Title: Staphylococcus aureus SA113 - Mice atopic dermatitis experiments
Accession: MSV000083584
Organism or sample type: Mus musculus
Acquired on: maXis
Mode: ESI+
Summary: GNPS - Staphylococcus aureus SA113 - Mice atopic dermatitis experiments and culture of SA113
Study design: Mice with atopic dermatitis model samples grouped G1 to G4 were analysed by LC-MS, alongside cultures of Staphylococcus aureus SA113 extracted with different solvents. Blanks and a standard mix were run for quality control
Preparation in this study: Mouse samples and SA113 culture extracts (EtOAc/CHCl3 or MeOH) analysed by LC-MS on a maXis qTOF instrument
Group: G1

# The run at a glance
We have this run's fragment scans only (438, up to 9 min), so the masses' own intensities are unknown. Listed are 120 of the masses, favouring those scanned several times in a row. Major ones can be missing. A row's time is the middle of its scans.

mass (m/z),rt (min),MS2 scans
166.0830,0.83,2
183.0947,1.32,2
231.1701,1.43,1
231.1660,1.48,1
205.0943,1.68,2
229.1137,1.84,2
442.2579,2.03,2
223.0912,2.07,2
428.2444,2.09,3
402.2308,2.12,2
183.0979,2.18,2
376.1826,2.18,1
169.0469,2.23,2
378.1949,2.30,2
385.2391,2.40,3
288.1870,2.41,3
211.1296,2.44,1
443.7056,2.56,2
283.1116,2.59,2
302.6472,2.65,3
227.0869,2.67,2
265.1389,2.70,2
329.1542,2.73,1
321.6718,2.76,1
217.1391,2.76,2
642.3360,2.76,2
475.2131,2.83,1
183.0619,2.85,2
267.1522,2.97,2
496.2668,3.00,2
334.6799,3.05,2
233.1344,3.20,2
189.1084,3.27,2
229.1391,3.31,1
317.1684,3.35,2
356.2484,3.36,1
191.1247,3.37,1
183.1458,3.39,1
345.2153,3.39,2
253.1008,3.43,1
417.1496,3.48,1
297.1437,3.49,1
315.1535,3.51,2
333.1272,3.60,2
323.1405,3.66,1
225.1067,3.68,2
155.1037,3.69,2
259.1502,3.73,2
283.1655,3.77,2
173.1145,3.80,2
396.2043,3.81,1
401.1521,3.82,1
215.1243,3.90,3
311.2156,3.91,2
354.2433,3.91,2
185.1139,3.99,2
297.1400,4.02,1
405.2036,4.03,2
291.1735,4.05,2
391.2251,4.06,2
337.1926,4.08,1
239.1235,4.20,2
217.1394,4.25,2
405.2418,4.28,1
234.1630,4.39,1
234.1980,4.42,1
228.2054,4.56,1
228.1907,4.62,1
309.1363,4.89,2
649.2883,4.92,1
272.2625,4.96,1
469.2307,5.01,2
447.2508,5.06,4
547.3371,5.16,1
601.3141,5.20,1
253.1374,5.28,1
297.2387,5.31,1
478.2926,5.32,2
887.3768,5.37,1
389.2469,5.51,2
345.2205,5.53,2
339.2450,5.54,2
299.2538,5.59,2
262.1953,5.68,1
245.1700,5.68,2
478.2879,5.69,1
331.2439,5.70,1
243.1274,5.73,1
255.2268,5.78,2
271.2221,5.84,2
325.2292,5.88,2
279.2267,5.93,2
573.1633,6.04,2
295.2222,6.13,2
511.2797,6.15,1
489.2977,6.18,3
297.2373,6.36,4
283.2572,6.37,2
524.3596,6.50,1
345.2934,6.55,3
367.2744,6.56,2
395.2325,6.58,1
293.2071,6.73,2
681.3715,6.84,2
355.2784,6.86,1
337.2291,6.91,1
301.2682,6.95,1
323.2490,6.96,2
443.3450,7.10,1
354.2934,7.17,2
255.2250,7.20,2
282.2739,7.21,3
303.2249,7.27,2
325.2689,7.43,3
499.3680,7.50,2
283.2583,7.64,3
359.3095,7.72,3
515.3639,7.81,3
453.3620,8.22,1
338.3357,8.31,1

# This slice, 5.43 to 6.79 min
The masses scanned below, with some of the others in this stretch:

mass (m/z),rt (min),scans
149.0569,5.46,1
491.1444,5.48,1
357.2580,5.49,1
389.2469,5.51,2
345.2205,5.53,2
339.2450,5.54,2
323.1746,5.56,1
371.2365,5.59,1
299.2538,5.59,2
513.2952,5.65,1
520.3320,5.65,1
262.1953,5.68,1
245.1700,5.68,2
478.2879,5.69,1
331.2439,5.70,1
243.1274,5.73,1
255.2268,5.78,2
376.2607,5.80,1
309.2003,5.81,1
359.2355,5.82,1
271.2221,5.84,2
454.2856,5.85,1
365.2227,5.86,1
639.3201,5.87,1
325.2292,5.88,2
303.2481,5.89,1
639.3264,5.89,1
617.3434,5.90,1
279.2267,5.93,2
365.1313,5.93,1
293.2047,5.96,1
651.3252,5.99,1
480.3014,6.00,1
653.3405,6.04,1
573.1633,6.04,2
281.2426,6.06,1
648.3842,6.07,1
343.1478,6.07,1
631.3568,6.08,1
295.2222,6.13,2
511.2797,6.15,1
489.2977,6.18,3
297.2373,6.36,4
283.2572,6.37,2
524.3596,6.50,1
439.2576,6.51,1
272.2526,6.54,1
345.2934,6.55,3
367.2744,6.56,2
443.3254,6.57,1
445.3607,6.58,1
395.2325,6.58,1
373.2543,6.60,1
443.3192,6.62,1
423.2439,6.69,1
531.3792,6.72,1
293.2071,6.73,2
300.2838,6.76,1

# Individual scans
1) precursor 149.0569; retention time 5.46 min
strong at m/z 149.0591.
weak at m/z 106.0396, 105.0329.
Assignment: Best ion formula, uncertain: C7H10NaO2+.

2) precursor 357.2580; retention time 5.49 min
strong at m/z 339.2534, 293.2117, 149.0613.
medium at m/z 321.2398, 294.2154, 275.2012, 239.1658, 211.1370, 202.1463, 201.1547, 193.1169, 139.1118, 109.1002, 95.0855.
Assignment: Precursor loses 2 H2O to 321.2398. No confident formula. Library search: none.

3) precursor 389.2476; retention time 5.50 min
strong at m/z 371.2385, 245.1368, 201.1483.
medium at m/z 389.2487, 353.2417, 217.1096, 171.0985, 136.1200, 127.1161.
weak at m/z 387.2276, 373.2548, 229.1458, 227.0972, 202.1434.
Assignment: Precursor loses H2O to 371.2385. No confident formula. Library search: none.

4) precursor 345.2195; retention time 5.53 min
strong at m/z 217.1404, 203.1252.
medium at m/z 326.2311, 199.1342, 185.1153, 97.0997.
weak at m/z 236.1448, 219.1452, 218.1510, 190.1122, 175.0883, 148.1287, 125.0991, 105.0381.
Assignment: Small ions: 97.0997 C7H13+. No confident formula. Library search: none.

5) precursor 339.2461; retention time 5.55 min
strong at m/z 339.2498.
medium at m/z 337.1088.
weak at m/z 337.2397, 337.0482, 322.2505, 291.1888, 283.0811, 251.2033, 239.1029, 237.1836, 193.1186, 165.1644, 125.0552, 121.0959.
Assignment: Small ions: 165.1644 C12H21+, 121.0959 C4H13N2O2+. No confident formula. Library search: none.

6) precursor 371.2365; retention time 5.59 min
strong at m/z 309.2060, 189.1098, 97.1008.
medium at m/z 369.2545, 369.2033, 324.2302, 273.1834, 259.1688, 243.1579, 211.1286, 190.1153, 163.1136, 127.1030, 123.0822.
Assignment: Small ions: 123.0822 C8H11O+, 97.1008 C7H13+. No confident formula. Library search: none.

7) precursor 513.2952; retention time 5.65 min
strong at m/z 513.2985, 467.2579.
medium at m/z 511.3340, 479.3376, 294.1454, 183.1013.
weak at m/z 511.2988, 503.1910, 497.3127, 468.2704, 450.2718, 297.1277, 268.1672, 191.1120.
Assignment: Precursor loses C2H6O to 467.2579. No confident formula. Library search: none.

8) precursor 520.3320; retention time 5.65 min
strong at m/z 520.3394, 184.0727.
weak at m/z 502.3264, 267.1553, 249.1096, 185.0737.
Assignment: A weak lead: LPC 18:2, C26H50NO7P, [M+H]+.
Annotated peaks:
184.0727 C5H15NO4P+
520.3394 C26H51NO7P+ precursor

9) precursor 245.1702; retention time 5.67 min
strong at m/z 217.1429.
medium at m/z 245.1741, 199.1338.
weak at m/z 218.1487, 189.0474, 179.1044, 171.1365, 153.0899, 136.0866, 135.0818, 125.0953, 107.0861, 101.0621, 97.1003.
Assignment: Precursor loses C2H4 to 217.1429. No confident formula. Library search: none.

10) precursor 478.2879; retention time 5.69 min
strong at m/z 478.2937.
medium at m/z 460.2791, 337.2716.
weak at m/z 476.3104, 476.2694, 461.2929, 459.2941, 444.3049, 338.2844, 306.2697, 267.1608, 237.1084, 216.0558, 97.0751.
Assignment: Lipid: LPE 18:2 (C23H44NO7P, [M+H]+).
Annotated peaks:
267.1608 C15H23O4+
337.2716 C21H37O3+
338.2844 C17H41NO3P+
460.2791 C23H43NO6P+ (H2O lost)
478.2937 C23H45NO7P+ precursor

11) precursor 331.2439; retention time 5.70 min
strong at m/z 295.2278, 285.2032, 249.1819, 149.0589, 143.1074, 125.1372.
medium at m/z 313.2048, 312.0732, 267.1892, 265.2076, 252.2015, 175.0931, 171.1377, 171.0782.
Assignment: Precursor loses 2 H2O to 295.2278, C2H6O to 285.2032. No confident formula. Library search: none.

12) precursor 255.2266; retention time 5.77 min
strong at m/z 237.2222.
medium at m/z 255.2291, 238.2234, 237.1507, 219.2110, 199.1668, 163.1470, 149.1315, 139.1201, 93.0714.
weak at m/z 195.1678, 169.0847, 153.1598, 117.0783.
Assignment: Precursor loses C4H8 to 199.1668. No confident formula. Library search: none.

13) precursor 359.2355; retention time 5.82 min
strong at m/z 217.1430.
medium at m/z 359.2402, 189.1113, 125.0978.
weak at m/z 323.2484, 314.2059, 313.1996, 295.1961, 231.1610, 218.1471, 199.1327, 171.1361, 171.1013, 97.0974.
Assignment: Precursor loses C2H6O to 313.1996. Small ions: 125.0978 C8H13O+. No confident formula. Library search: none.

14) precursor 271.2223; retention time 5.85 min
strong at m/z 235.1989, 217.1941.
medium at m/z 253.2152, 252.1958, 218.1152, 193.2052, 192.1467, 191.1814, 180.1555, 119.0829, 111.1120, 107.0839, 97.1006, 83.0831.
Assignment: Precursor loses H2O to 253.2152, 3 H2O to 217.1941. Small ions: 97.1006 C7H13+. No confident formula. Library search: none.

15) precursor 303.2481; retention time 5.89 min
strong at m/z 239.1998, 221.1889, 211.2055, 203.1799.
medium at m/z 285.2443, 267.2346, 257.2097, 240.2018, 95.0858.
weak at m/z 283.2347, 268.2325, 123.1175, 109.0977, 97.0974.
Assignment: Precursor loses C2H6O to 257.2097. Tentative formulas, best first: C17H35O4+, score 0.34. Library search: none.

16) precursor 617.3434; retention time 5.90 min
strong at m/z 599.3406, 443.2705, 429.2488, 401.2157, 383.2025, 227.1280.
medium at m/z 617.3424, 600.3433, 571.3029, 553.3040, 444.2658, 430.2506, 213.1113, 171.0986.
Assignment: Precursor loses H2O to 599.3406, C2H6O to 571.3029. No confident formula. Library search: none.

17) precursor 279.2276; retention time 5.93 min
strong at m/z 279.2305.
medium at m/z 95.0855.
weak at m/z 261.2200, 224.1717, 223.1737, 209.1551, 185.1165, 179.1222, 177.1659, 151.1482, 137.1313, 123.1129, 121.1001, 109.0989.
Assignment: Best ion formula, uncertain: C18H31O2+.

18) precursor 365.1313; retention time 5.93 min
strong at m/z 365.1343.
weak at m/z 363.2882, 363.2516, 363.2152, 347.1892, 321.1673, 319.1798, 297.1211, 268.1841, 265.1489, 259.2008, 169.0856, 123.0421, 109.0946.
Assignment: Best ion formula, uncertain: C20H22NaO5+. This ion alone may not settle the call.

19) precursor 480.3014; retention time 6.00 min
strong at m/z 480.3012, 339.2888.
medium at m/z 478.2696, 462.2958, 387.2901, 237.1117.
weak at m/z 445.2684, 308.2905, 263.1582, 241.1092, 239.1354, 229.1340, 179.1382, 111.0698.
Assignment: Precursor loses H2O to 462.2958, H2O + NH3 to 445.2684, C2H8NO4P to 339.2888. No confident formula. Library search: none.

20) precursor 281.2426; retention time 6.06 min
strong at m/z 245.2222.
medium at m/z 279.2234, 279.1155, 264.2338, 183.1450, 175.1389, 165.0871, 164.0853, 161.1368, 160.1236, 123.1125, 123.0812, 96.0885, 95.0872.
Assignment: Best ion formula, uncertain: C18H33O2+. This scan alone may not settle the call. Much of the strong signal is not assigned to this ion.

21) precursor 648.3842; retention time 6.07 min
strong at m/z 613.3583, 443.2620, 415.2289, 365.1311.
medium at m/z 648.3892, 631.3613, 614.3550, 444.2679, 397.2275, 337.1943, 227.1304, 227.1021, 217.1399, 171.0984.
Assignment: C39H47FN7O+ fits the precursor's mass; [M+H]+ of C39H46FN7O. Structure not assigned.
Annotated peaks:
217.1399 C15H18F+
227.1021 C11H11N6+
365.1311 C26H18FO+
397.2275 C27H29N2O+
443.2620 C28H32FN4+
631.3613 C39H44FN6O+ (NH3 lost)
648.3892 C39H47FN7O+ precursor

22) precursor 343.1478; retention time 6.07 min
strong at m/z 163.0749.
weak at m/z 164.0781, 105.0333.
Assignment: [M+H]+ of C20H22O5; best candidate, uncertain: Di(propylene glycol) dibenzoate, CC(COCC(C)OC(=O)c1ccccc1)OC(=O)c1ccccc1. Likely class: Benzene and substituted derivatives.
Annotated peaks:
105.0333 C7H5O+
163.0749 C10H11O2+
Candidates for C20H22O5 [M+H]+, with the chance of each:
Di(propylene glycol) dibenzoate, CC(COCC(C)OC(=O)c1ccccc1)OC(=O)c1ccccc1, p=0.61
2-(2-benzoyloxypropoxy)propyl benzoate, CC(COC(=O)c1ccccc1)OCC(C)OC(=O)c1ccccc1, p=0.11
3-(3-benzoyloxypropoxy)propyl benzoate, O=C(OCCCOCCCOC(=O)c1ccccc1)c1ccccc1, p=0.10
2-(1-benzoyloxypropan-2-yloxy)propyl benzoate, CC(COC(=O)c1ccccc1)OC(C)COC(=O)c1ccccc1, p=0.09
something else, p=0.09

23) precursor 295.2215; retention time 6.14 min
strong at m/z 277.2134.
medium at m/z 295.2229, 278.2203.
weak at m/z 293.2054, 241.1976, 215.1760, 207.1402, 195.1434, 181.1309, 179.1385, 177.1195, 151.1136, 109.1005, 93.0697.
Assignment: Best ion formula, uncertain: C18H31O3+. This scan alone may not settle the call.

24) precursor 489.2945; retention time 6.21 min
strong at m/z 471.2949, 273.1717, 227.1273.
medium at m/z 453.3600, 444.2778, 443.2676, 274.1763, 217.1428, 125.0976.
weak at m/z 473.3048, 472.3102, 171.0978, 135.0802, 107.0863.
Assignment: Precursor loses CH3NO to 444.2778. Small ions: 125.0976 C8H13O+, 107.0863 C8H11+. No confident formula. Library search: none.

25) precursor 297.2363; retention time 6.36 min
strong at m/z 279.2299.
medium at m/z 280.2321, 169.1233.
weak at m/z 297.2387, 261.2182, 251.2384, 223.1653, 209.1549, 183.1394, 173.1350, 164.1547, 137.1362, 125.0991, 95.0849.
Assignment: Precursor loses H2O to 279.2299, 2 H2O to 261.2182. No confident formula. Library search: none.

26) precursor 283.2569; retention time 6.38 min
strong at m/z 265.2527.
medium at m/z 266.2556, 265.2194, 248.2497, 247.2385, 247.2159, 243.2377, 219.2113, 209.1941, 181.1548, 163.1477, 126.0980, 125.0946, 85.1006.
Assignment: Precursor loses 2 H2O to 247.2385. No confident formula. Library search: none.

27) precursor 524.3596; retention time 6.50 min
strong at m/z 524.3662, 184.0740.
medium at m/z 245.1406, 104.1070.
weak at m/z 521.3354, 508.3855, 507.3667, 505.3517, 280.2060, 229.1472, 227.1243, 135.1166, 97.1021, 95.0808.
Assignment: Small ions: 104.1070 C5H14NO+, 97.1021 C7H13+. Often a marker: 104.1070 (choline); isomers are possible. No confident formula. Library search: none.

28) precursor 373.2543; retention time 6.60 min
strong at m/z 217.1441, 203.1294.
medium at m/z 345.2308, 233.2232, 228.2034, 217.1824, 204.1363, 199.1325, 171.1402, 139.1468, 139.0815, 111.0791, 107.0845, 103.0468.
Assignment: Tentative formulas, best first: C20H37O6+, score 0.60. The first would be C20H36O6 as [M+H]+. Under C20H37O6+: fragments: 345.2308 C18H33O6+, 217.1824 C12H25O3+, 217.1441 C11H21O4+, 203.1294 C10H19O4+, 199.1325 C11H19O3+, 139.1468 C10H19+, 111.0791 C7H11O+, 107.0845 C8H11+. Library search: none.

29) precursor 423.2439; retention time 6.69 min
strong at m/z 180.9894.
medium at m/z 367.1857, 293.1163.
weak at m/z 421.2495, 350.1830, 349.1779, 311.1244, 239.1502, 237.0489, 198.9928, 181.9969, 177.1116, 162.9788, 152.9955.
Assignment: [M+H]+ of C20H39O7P; best candidate, uncertain: dibutyl 2-dibutoxyphosphorylbutanedioate, CCCCOC(=O)CC(C(=O)OCCCC)P(=O)(OCCCC)OCCCC. This scan alone may not settle the call.
Annotated peaks:
152.9955 C3H6O5P+
162.9788 C4H4O5P+
177.1116 C8H17O4+
180.9894 C4H6O6P+
293.1163 C12H22O6P+
311.1244 C12H24O7P+
349.1779 C16H30O6P+ (C4H10O lost)
367.1857 C16H32O7P+ (C4H8 lost)
Candidates for C20H39O7P [M+H]+, with the chance of each:
dibutyl 2-dibutoxyphosphorylbutanedioate, CCCCOC(=O)CC(C(=O)OCCCC)P(=O)(OCCCC)OCCCC, p=0.58
something else, p=0.42

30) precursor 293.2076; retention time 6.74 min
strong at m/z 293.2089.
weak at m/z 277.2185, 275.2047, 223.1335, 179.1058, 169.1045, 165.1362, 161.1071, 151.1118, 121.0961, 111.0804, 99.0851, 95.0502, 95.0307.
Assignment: Best ion formula, uncertain: C18H29O3+.

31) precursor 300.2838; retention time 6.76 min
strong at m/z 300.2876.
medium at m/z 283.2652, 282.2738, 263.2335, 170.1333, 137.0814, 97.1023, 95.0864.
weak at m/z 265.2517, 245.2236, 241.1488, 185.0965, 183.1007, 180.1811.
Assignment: Small ions: 97.1023 C7H13+, 95.0864 C7H11+. No confident formula. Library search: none.

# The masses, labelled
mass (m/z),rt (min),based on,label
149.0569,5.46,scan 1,tentatively C7H10NaO2+
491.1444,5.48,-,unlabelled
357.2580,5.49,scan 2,unlabelled
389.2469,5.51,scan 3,unlabelled
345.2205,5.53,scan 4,unlabelled
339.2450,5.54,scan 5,unlabelled
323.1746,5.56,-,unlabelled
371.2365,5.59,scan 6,unlabelled
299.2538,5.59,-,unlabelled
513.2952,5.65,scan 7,unlabelled
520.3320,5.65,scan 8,"tentatively LPC 18:2, C26H50NO7P [M+H]+"
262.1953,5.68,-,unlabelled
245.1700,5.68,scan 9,unlabelled
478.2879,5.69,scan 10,"LPE 18:2, C23H44NO7P [M+H]+"
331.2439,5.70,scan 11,unlabelled
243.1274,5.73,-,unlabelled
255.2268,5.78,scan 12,unlabelled
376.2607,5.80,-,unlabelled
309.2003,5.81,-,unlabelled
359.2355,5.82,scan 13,unlabelled
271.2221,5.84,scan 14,unlabelled
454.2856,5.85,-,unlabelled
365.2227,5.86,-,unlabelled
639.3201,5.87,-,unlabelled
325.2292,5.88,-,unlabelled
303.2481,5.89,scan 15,unlabelled
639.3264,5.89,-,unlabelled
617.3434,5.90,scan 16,unlabelled
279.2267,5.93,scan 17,tentatively C18H31O2+
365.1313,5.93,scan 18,tentatively C20H22NaO5+
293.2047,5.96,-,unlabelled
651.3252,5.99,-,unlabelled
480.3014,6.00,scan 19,unlabelled
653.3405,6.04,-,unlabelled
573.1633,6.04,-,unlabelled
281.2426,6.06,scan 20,tentatively C18H33O2+ (the spectrum may be mixed)
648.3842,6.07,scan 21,probably C39H46FN7O [M+H]+
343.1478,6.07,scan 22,"tentatively Di(propylene glycol) dibenzoate, C20H22O5 [M+H]+, usually a lab contaminant"
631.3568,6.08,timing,probably [M+H-NH3]+ of the molecule that gives 648.3842 (C39H46FN7O)
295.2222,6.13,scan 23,tentatively C18H31O3+
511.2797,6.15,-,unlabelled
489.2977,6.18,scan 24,unlabelled
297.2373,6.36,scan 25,unlabelled
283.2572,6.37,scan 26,unlabelled
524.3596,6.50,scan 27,unlabelled
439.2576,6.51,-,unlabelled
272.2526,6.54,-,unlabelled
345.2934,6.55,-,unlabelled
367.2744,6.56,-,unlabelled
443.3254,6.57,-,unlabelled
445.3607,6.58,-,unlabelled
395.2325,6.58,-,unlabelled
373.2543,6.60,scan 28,unlabelled
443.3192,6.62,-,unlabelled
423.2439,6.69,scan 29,"tentatively dibutyl 2-dibutoxyphosphorylbutanedioate, C20H39O7P [M+H]+, usually a lab contaminant"
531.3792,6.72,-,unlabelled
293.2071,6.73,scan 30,tentatively C18H29O3+
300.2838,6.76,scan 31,unlabelled

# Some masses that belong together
- At 6.07 min, 2 masses probably come from one molecule, C39H46FN7O: 648.3842 [M+H]+ and 631.3568 [M+H-NH3]+.